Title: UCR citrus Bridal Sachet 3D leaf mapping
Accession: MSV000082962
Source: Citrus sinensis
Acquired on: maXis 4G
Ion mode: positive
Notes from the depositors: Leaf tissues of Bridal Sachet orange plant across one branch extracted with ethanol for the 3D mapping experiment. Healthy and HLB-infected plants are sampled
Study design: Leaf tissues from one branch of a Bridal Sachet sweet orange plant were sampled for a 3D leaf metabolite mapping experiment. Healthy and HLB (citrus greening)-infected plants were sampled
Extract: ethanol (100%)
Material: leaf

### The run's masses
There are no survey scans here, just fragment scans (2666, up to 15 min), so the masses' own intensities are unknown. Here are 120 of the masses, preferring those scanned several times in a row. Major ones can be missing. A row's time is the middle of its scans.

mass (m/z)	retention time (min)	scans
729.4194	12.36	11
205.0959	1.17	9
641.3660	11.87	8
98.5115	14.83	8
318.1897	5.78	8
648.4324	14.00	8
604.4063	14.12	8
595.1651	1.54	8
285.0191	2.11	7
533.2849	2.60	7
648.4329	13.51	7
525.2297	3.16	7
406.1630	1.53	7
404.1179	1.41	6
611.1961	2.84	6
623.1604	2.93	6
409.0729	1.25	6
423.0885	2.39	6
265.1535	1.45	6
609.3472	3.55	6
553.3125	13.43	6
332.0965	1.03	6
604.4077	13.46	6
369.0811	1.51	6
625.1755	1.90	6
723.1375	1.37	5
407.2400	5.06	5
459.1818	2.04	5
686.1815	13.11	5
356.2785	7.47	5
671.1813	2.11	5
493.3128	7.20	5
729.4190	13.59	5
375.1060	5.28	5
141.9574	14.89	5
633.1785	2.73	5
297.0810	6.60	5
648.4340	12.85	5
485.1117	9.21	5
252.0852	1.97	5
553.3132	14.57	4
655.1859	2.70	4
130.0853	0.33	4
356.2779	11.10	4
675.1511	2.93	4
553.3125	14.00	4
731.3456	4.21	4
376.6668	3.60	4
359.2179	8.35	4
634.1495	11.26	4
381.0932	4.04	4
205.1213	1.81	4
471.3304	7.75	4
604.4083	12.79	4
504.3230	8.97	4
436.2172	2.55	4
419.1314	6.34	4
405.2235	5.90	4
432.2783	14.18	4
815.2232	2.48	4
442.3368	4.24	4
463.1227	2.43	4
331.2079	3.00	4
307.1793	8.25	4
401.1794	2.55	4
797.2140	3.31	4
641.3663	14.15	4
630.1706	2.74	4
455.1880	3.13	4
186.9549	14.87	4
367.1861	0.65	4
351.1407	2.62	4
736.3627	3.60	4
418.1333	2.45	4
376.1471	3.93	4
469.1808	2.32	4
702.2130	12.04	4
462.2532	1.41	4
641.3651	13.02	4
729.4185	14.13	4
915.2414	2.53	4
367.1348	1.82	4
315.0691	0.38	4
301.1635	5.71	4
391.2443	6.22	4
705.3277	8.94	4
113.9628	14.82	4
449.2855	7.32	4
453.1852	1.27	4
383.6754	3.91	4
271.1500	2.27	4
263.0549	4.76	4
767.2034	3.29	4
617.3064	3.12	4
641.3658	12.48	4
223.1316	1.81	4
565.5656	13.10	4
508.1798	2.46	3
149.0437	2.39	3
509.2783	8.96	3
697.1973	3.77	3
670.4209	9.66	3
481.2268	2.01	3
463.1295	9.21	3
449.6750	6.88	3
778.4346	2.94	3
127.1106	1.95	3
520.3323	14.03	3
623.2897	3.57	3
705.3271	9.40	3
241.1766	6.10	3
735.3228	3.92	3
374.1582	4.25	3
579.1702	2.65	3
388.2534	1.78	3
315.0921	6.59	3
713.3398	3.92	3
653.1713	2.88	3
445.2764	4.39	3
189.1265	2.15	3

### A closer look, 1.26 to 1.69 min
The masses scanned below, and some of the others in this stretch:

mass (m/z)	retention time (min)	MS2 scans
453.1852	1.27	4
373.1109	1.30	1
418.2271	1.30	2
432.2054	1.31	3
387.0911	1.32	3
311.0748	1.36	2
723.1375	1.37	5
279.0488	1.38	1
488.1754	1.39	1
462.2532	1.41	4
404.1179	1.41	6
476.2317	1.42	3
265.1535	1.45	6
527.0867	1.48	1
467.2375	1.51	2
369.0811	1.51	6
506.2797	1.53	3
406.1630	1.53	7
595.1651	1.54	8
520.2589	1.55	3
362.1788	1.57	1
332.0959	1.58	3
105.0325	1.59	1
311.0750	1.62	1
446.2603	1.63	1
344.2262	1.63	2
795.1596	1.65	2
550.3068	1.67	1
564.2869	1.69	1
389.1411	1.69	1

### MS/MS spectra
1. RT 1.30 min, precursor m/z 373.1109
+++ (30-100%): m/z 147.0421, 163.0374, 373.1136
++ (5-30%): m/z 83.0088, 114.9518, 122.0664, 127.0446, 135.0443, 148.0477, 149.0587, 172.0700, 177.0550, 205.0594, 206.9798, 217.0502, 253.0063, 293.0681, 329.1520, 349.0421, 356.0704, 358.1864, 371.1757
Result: Ion formula probably C16H21O10+. Estimated probability 0.57.
Chance of each structure for C16H20O10 [M+H]+: 0.30 O=C(C=Cc1ccc(O)c(O)c1)C(O)C(O)C(O)C(O)C(O)C(=O)CO; 0.70 something else
Peak formulas, by exact mass: m/z 135.0443 C8H7O2+; m/z 147.0421 C9H7O2+; m/z 149.0587 C9H9O2+; m/z 163.0374 C9H7O3+; m/z 177.0550 C10H9O3+; m/z 373.1136 C16H21O10+ (precursor)

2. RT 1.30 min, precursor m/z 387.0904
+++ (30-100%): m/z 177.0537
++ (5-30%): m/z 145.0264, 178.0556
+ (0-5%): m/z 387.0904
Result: [M+H]+ of C16H18O11; best candidate, uncertain: O-Feruloylgalactaric acid, COc1cc(C=CC(=O)OC(C(=O)O)C(O)C(O)C(O)C(=O)O)ccc1O. Estimated probability 0.50.
Chance of each structure for C16H18O11 [M+H]+: 0.50 O-Feruloylgalactaric acid, COc1cc(C=CC(=O)OC(C(=O)O)C(O)C(O)C(O)C(=O)O)ccc1O; 0.50 something else
Peak formulas, by exact mass: m/z 145.0264 C9H5O2+; m/z 177.0537 C10H9O3+; m/z 387.0904 C16H19O11+ (precursor)

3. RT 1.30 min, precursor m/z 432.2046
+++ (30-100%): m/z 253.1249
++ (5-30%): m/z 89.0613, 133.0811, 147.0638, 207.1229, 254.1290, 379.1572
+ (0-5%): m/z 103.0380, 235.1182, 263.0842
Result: Likely formula C16H30O12 ([M+NH4]+, ion C16H34NO12+). Estimated probability 0.84.
Peak formulas, by exact mass: m/z 103.0380 C4H7O3+; m/z 147.0638 C6H11O4+; m/z 207.1229 C9H19O5+; m/z 235.1182 C10H19O6+; m/z 253.1249 C10H21O7+; m/z 379.1572 C16H27O10+ (2 H2O + NH3 lost)

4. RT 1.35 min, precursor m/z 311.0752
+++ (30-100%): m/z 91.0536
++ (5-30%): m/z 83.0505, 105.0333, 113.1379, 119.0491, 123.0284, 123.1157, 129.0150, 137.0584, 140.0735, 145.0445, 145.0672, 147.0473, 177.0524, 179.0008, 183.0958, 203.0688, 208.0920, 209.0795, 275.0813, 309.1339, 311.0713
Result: Ion formula probably C14H15O8+. Estimated probability 0.82.
Chance of each structure for C14H14O8 [M+H]+: 0.07 O=C(O)CC(O)(CC(=O)OC(=O)Cc1ccccc1)C(=O)O; 0.04 2-hydroxy-2-(2-oxo-2-phenacyloxyethyl)butanedioic acid, O=C(O)CC(O)(CC(=O)OCC(=O)c1ccccc1)C(=O)O; 0.89 something else
Peak formulas, by exact mass: m/z 83.0505 C5H7O+; m/z 91.0536 C7H7+; m/z 105.0333 C7H5O+; m/z 119.0491 C8H7O+; m/z 123.0284 C3H7O5+; m/z 137.0584 C8H9O2+; m/z 177.0524 C10H9O3+; m/z 203.0688 C12H11O3+; m/z 209.0795 C11H13O4+; m/z 311.0713 C14H15O8+ (precursor)

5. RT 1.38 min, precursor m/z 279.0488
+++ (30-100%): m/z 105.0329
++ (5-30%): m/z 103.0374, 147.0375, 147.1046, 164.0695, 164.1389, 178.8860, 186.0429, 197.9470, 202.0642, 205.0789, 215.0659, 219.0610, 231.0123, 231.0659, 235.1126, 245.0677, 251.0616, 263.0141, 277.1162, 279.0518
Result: Ion formula probably C13H11O7+. Another ion of the same compound would help confirm this.

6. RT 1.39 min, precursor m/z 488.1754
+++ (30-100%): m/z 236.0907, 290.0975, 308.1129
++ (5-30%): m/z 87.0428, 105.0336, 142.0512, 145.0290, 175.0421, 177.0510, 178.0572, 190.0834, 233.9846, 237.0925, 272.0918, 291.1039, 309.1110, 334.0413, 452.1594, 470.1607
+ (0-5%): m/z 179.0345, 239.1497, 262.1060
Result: Likely formula C21H29NO12 ([M+H]+, ion C21H30NO12+). Estimated probability 0.82.
Peak formulas, by exact mass: m/z 87.0428 C4H7O2+; m/z 105.0336 C7H5O+; m/z 145.0290 C9H5O2+; m/z 179.0345 C9H7O4+; m/z 236.0907 C12H14NO4+; m/z 239.1497 C10H23O6+; m/z 262.1060 C14H16NO4+; m/z 308.1129 C15H18NO6+; m/z 309.1110 C19H17O4+; m/z 334.0413 C11H12NO11+; m/z 470.1607 C21H28NO11+ (H2O lost)

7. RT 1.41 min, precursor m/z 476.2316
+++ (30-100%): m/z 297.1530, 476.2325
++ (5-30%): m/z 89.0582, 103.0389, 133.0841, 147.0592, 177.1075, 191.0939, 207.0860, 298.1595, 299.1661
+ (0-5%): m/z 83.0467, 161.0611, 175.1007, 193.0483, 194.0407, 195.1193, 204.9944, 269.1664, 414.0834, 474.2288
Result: Ion formula probably C18H38NO13+. This scan alone may not settle the call. Estimated probability 0.70.
Peak formulas, by exact mass: m/z 89.0582 C4H9O2+; m/z 103.0389 C4H7O3+; m/z 133.0841 C6H13O3+; m/z 193.0483 C10H9O4+; m/z 207.0860 C8H15O6+; m/z 297.1530 C12H25O8+; m/z 299.1661 C12H27O8+

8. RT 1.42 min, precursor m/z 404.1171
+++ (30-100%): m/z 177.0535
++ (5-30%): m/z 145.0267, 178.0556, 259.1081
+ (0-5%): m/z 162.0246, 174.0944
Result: Likely O-Feruloylgalactaric acid, COc1cc(C=CC(=O)OC(C(=O)O)C(O)C(O)C(O)C(=O)O)ccc1O (C16H18O11, [M+NH4]+). Estimated probability 0.77.
Chance of each structure for C16H18O11 [M+NH4]+: 0.77 O-Feruloylgalactaric acid, COc1cc(C=CC(=O)OC(C(=O)O)C(O)C(O)C(O)C(=O)O)ccc1O; 0.23 something else
Peak formulas, by exact mass: m/z 145.0267 C9H5O2+; m/z 177.0535 C10H9O3+ feruloyl acylium

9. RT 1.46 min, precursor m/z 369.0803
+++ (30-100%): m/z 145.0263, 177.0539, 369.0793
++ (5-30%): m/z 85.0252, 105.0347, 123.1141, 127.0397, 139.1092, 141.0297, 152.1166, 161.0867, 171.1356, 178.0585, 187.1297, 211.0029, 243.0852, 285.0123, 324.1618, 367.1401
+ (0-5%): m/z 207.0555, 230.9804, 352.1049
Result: Ion formula probably C16H17O10+. Estimated probability 0.57.
Peak formulas, by exact mass: m/z 105.0347 C7H5O+; m/z 127.0397 C6H7O3+; m/z 145.0263 C9H5O2+; m/z 177.0539 C10H9O3+; m/z 369.0793 C16H17O10+ (precursor)

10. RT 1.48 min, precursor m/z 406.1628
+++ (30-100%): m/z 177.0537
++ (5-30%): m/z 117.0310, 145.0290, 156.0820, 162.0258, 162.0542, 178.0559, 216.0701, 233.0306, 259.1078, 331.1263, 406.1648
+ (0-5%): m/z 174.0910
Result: Ion formula C24H24NO5+; adduct and structure open. This scan alone may not settle the call. Estimated probability 0.91.
Peak formulas, by exact mass: m/z 145.0290 C9H5O2+; m/z 162.0542 C9H8NO2+; m/z 174.0910 C11H12NO+; m/z 177.0537 C10H9O3+; m/z 406.1648 C24H24NO5+ (precursor)

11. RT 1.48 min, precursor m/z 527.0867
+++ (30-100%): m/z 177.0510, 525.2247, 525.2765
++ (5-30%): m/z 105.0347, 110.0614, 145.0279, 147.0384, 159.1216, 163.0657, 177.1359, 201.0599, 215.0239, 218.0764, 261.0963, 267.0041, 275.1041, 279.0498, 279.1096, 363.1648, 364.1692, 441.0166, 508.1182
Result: Low-mass fragments fit 110.0614 C6H8NO+. No confident formula. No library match.

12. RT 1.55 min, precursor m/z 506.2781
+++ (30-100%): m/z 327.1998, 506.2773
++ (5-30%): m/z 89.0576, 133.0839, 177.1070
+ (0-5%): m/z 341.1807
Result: Likely formula C20H40O13 ([M+NH4]+, ion C20H44NO13+). Estimated probability 0.87. Likely class: Organooxygen compounds.
Chance of each structure for C20H40O13 [M+NH4]+: 0.20 OCCOCCOCCOCCOCCOCCOCCOC1OC(CO)C(O)C(O)C1O (in silico); 0.80 something else
Peak formulas, by exact mass: m/z 89.0576 C4H9O2+; m/z 133.0839 C6H13O3+; m/z 327.1998 C14H31O8+; m/z 341.1807 C14H29O9+; m/z 506.2773 C20H44NO13+ (precursor)

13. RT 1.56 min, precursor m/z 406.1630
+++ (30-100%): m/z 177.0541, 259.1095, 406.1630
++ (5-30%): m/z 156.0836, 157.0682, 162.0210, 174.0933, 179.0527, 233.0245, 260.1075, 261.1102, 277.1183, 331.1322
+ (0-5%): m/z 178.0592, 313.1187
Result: Ion formula probably C24H24NO5+. This scan alone may not settle the call. Estimated probability 0.87.
Peak formulas, by exact mass: m/z 177.0541 C10H9O3+; m/z 259.1095 C19H15O+; m/z 260.1075 C18H14NO+; m/z 277.1183 C19H17O2+; m/z 313.1187 C22H17O2+ (C2H7NO3 lost); m/z 331.1322 C22H19O3+ (C2H5NO2 lost); m/z 406.1630 C24H24NO5+ (precursor)

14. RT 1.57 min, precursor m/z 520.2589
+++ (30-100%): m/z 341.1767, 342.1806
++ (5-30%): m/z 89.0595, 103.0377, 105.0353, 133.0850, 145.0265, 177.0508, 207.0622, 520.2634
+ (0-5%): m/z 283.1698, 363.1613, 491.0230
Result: Ion formula probably C20H42NO14+. This scan alone may not settle the call. Estimated probability 0.73.
Chance of each structure for C20H38O14 [M+NH4]+: 0.10 O=C(O)COCCOCCOCCOCCOCCOCCOC1OC(CO)C(O)C(O)C1O (in silico); 0.90 something else
Peak formulas, by exact mass: m/z 89.0595 C4H9O2+; m/z 103.0377 C4H7O3+; m/z 133.0850 C6H13O3+; m/z 145.0265 C9H5O2+; m/z 207.0622 C11H11O4+; m/z 283.1698 C19H23O2+; m/z 341.1767 C14H29O9+; m/z 520.2634 C20H42NO14+ (precursor)

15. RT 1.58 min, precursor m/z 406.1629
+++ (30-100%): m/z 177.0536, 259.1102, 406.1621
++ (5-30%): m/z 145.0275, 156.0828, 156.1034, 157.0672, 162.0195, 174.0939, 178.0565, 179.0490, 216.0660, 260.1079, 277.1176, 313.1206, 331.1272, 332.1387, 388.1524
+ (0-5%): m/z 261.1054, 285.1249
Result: Ion formula probably C24H24NO5+. This scan alone may not settle the call. Estimated probability 0.85.
Peak formulas, by exact mass: m/z 145.0275 C9H5O2+; m/z 177.0536 C10H9O3+; m/z 179.0490 C13H7O+; m/z 216.0660 C12H10NO3+; m/z 259.1102 C19H15O+; m/z 260.1079 C18H14NO+; m/z 285.1249 C21H17O+; m/z 313.1206 C22H17O2+ (C2H7NO3 lost); m/z 388.1524 C24H22NO4+ (H2O lost); m/z 406.1621 C24H24NO5+ (precursor)

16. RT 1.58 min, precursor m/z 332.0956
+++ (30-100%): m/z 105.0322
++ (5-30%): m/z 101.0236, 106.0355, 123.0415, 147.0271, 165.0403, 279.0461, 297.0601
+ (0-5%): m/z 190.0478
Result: Likely formula C13H14O9 ([M+NH4]+, ion C13H18NO9+). This scan alone may not settle the call. Estimated probability 0.93.
Chance of each structure for C13H14O9 [M+NH4]+: 0.45 2-benzoyloxy-3,4,5-trihydroxyhexanedioic acid, O=C(OC(C(=O)O)C(O)C(O)C(O)C(=O)O)c1ccccc1; 0.04 O=C(OC(C(O)C(=O)O)C(O)C(O)C(=O)O)c1ccccc1 (in silico); 0.51 something else
Peak formulas, by exact mass: m/z 101.0236 C4H5O3+; m/z 105.0322 C7H5O+; m/z 147.0271 C5H7O5+; m/z 165.0403 C5H9O6+; m/z 190.0478 C10H8NO3+; m/z 279.0461 C13H11O7+ (2 H2O + NH3 lost); m/z 297.0601 C13H13O8+ (H2O + NH3 lost)

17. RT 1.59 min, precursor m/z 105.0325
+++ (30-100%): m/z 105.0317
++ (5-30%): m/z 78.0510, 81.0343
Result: Ion formula probably C7H5O+. Possibly formed in the source.

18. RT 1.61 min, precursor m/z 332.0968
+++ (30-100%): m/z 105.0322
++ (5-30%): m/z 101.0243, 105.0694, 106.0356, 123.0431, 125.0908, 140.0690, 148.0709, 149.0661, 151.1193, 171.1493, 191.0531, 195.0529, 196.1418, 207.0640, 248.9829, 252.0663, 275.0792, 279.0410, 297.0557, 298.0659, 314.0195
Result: Likely formula C13H14O9 ([M+NH4]+, ion C13H18NO9+). This scan alone may not settle the call. Estimated probability 0.93.
Chance of each structure for C13H14O9 [M+NH4]+: 0.45 2-benzoyloxy-3,4,5-trihydroxyhexanedioic acid, O=C(OC(C(=O)O)C(O)C(O)C(O)C(=O)O)c1ccccc1; 0.04 O=C(OC(C(O)C(=O)O)C(O)C(O)C(=O)O)c1ccccc1 (in silico); 0.51 something else
Peak formulas, by exact mass: m/z 101.0243 C4H5O3+; m/z 105.0322 C7H5O+; m/z 105.0694 C8H9+; m/z 123.0431 C7H7O2+; m/z 191.0531 C7H11O6+; m/z 207.0640 C11H11O4+

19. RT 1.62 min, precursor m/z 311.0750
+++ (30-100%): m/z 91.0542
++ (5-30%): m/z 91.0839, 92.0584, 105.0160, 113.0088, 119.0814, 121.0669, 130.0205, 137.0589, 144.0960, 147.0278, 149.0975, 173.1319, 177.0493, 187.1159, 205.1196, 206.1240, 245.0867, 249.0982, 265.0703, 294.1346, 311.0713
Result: Ion formula probably C14H15O8+. Estimated probability 0.61.
Peak formulas, by exact mass: m/z 91.0542 C7H7+; m/z 137.0589 C8H9O2+; m/z 147.0278 C5H7O5+; m/z 265.0703 C13H13O6+ (CH2O2 lost); m/z 311.0713 C14H15O8+ (precursor)

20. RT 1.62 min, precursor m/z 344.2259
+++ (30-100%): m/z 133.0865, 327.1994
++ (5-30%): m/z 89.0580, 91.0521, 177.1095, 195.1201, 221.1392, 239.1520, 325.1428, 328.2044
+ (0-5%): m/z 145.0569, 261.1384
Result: Likely heptaethylene glycol, OCCOCCOCCOCCOCCOCCOCCO (C14H30O8, [M+NH4]+). Estimated probability 0.82. Likely class: Organooxygen compounds.
Chance of each structure for C14H30O8 [M+NH4]+: 0.82 heptaethylene glycol, OCCOCCOCCOCCOCCOCCOCCO; 0.18 something else
Peak formulas, by exact mass: m/z 89.0580 C4H9O2+ (piece *CCOCCO); m/z 133.0865 C6H13O3+ (piece *CCOCCOCCO); m/z 177.1095 C8H17O4+ (piece *CCOCCOCCOCCO); m/z 195.1201 C8H19O5+ (piece *OCCOCCOCCOCCO); m/z 327.1994 C14H31O8+ (NH3 lost)

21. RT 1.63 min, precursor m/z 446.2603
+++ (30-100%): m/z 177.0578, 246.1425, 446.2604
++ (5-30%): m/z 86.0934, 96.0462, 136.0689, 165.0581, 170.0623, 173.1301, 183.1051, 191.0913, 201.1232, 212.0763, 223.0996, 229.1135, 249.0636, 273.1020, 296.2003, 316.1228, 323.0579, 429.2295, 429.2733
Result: Ion formula probably C19H36N5O7+. The call may need more than this one scan. Estimated probability 0.65.
Peak formulas, by exact mass: m/z 173.1301 C13H17+; m/z 201.1232 C9H17N2O3+; m/z 229.1135 C5H17N4O6+; m/z 246.1425 C10H20N3O4+; m/z 316.1228 C11H18N5O6+; m/z 429.2295 C19H33N4O7+ (NH3 lost); m/z 446.2604 C19H36N5O7+ (precursor)

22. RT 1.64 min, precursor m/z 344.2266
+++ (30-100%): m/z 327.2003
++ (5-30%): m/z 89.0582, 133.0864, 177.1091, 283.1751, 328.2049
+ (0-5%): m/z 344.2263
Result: Likely heptaethylene glycol, OCCOCCOCCOCCOCCOCCOCCO (C14H30O8, [M+NH4]+). Estimated probability 0.89. Likely class: Organooxygen compounds. This scan alone may not settle the call.
Chance of each structure for C14H30O8 [M+NH4]+: 0.89 heptaethylene glycol, OCCOCCOCCOCCOCCOCCOCCO; 0.11 something else
Peak formulas, by exact mass: m/z 89.0582 C4H9O2+ (piece *CCOCCO); m/z 133.0864 C6H13O3+ (piece *CCOCCOCCO); m/z 283.1751 C12H27O7+ (piece *OCCOCCOCCOCCOCCOCCO); m/z 327.2003 C14H31O8+ (NH3 lost); m/z 344.2263 C14H34NO8+ (precursor)

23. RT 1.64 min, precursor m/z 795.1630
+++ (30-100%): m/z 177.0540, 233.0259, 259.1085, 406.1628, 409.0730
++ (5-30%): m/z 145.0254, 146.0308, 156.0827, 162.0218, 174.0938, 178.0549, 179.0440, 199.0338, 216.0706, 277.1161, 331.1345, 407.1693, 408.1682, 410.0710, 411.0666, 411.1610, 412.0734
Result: [2M+Na]+ of C16H18O11; best candidate, uncertain: O-Feruloylgalactaric acid, COc1cc(C=CC(=O)OC(C(=O)O)C(O)C(O)C(O)C(=O)O)ccc1O. Another ion of the same compound would help confirm this. Estimated probability 0.62.
Peak formulas, by exact mass: m/z 145.0254 C7H6NaO2+; m/z 177.0540 C10H9O3+; m/z 199.0338 C10H8NaO3+; m/z 277.1161 C17H18NaO2+

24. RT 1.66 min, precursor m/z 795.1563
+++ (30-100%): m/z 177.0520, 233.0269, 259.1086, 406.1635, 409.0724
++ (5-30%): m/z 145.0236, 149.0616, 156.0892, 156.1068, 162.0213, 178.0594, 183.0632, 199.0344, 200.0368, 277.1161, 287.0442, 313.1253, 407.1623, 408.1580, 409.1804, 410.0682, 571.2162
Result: [2M+Na]+ of C16H18O11; best candidate, uncertain: O-Feruloylgalactaric acid, COc1cc(C=CC(=O)OC(C(=O)O)C(O)C(O)C(O)C(=O)O)ccc1O. Another ion of the same compound would help confirm this. Estimated probability 0.61.
Peak formulas, by exact mass: m/z 177.0520 C8H10NaO3+; m/z 199.0344 C10H8NaO3+; m/z 277.1161 C17H18NaO2+

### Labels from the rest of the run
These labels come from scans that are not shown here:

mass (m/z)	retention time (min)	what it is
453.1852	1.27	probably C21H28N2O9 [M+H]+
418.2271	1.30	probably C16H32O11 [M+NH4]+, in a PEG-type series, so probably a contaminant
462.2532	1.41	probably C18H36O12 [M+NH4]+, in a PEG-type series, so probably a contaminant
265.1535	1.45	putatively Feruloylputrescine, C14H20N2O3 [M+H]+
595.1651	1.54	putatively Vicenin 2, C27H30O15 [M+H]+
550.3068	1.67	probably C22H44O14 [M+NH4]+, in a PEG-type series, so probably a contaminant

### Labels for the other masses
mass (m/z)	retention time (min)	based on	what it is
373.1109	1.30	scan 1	tentatively C16H21O10+
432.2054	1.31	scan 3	probably C16H30O12 [M+NH4]+
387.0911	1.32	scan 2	tentatively O-Feruloylgalactaric acid, C16H18O11 [M+H]+
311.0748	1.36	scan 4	tentatively C14H15O8+
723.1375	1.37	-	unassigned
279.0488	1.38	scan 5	tentatively C13H11O7+
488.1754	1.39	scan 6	probably C21H29NO12 [M+H]+
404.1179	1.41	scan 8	likely O-Feruloylgalactaric acid, C16H18O11 [M+NH4]+
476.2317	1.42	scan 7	tentatively C18H38NO13+
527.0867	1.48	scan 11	unassigned
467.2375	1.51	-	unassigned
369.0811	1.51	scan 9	tentatively C16H17O10+
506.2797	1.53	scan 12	probably C20H40O13 [M+NH4]+, in a PEG-type series, so probably a contaminant
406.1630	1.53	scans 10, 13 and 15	probably C24H24NO5+
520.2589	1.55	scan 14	tentatively C20H42NO14+
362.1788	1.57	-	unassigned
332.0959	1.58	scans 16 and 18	probably C13H14O9 [M+NH4]+
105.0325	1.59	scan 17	tentatively C7H5O+
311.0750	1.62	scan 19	tentatively C14H15O8+
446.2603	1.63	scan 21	tentatively C19H36N5O7+
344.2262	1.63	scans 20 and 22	likely heptaethylene glycol, C14H30O8 [M+NH4]+, usually a lab contaminant
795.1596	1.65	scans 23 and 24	tentatively O-Feruloylgalactaric acid, C16H18O11 [2M+Na]+
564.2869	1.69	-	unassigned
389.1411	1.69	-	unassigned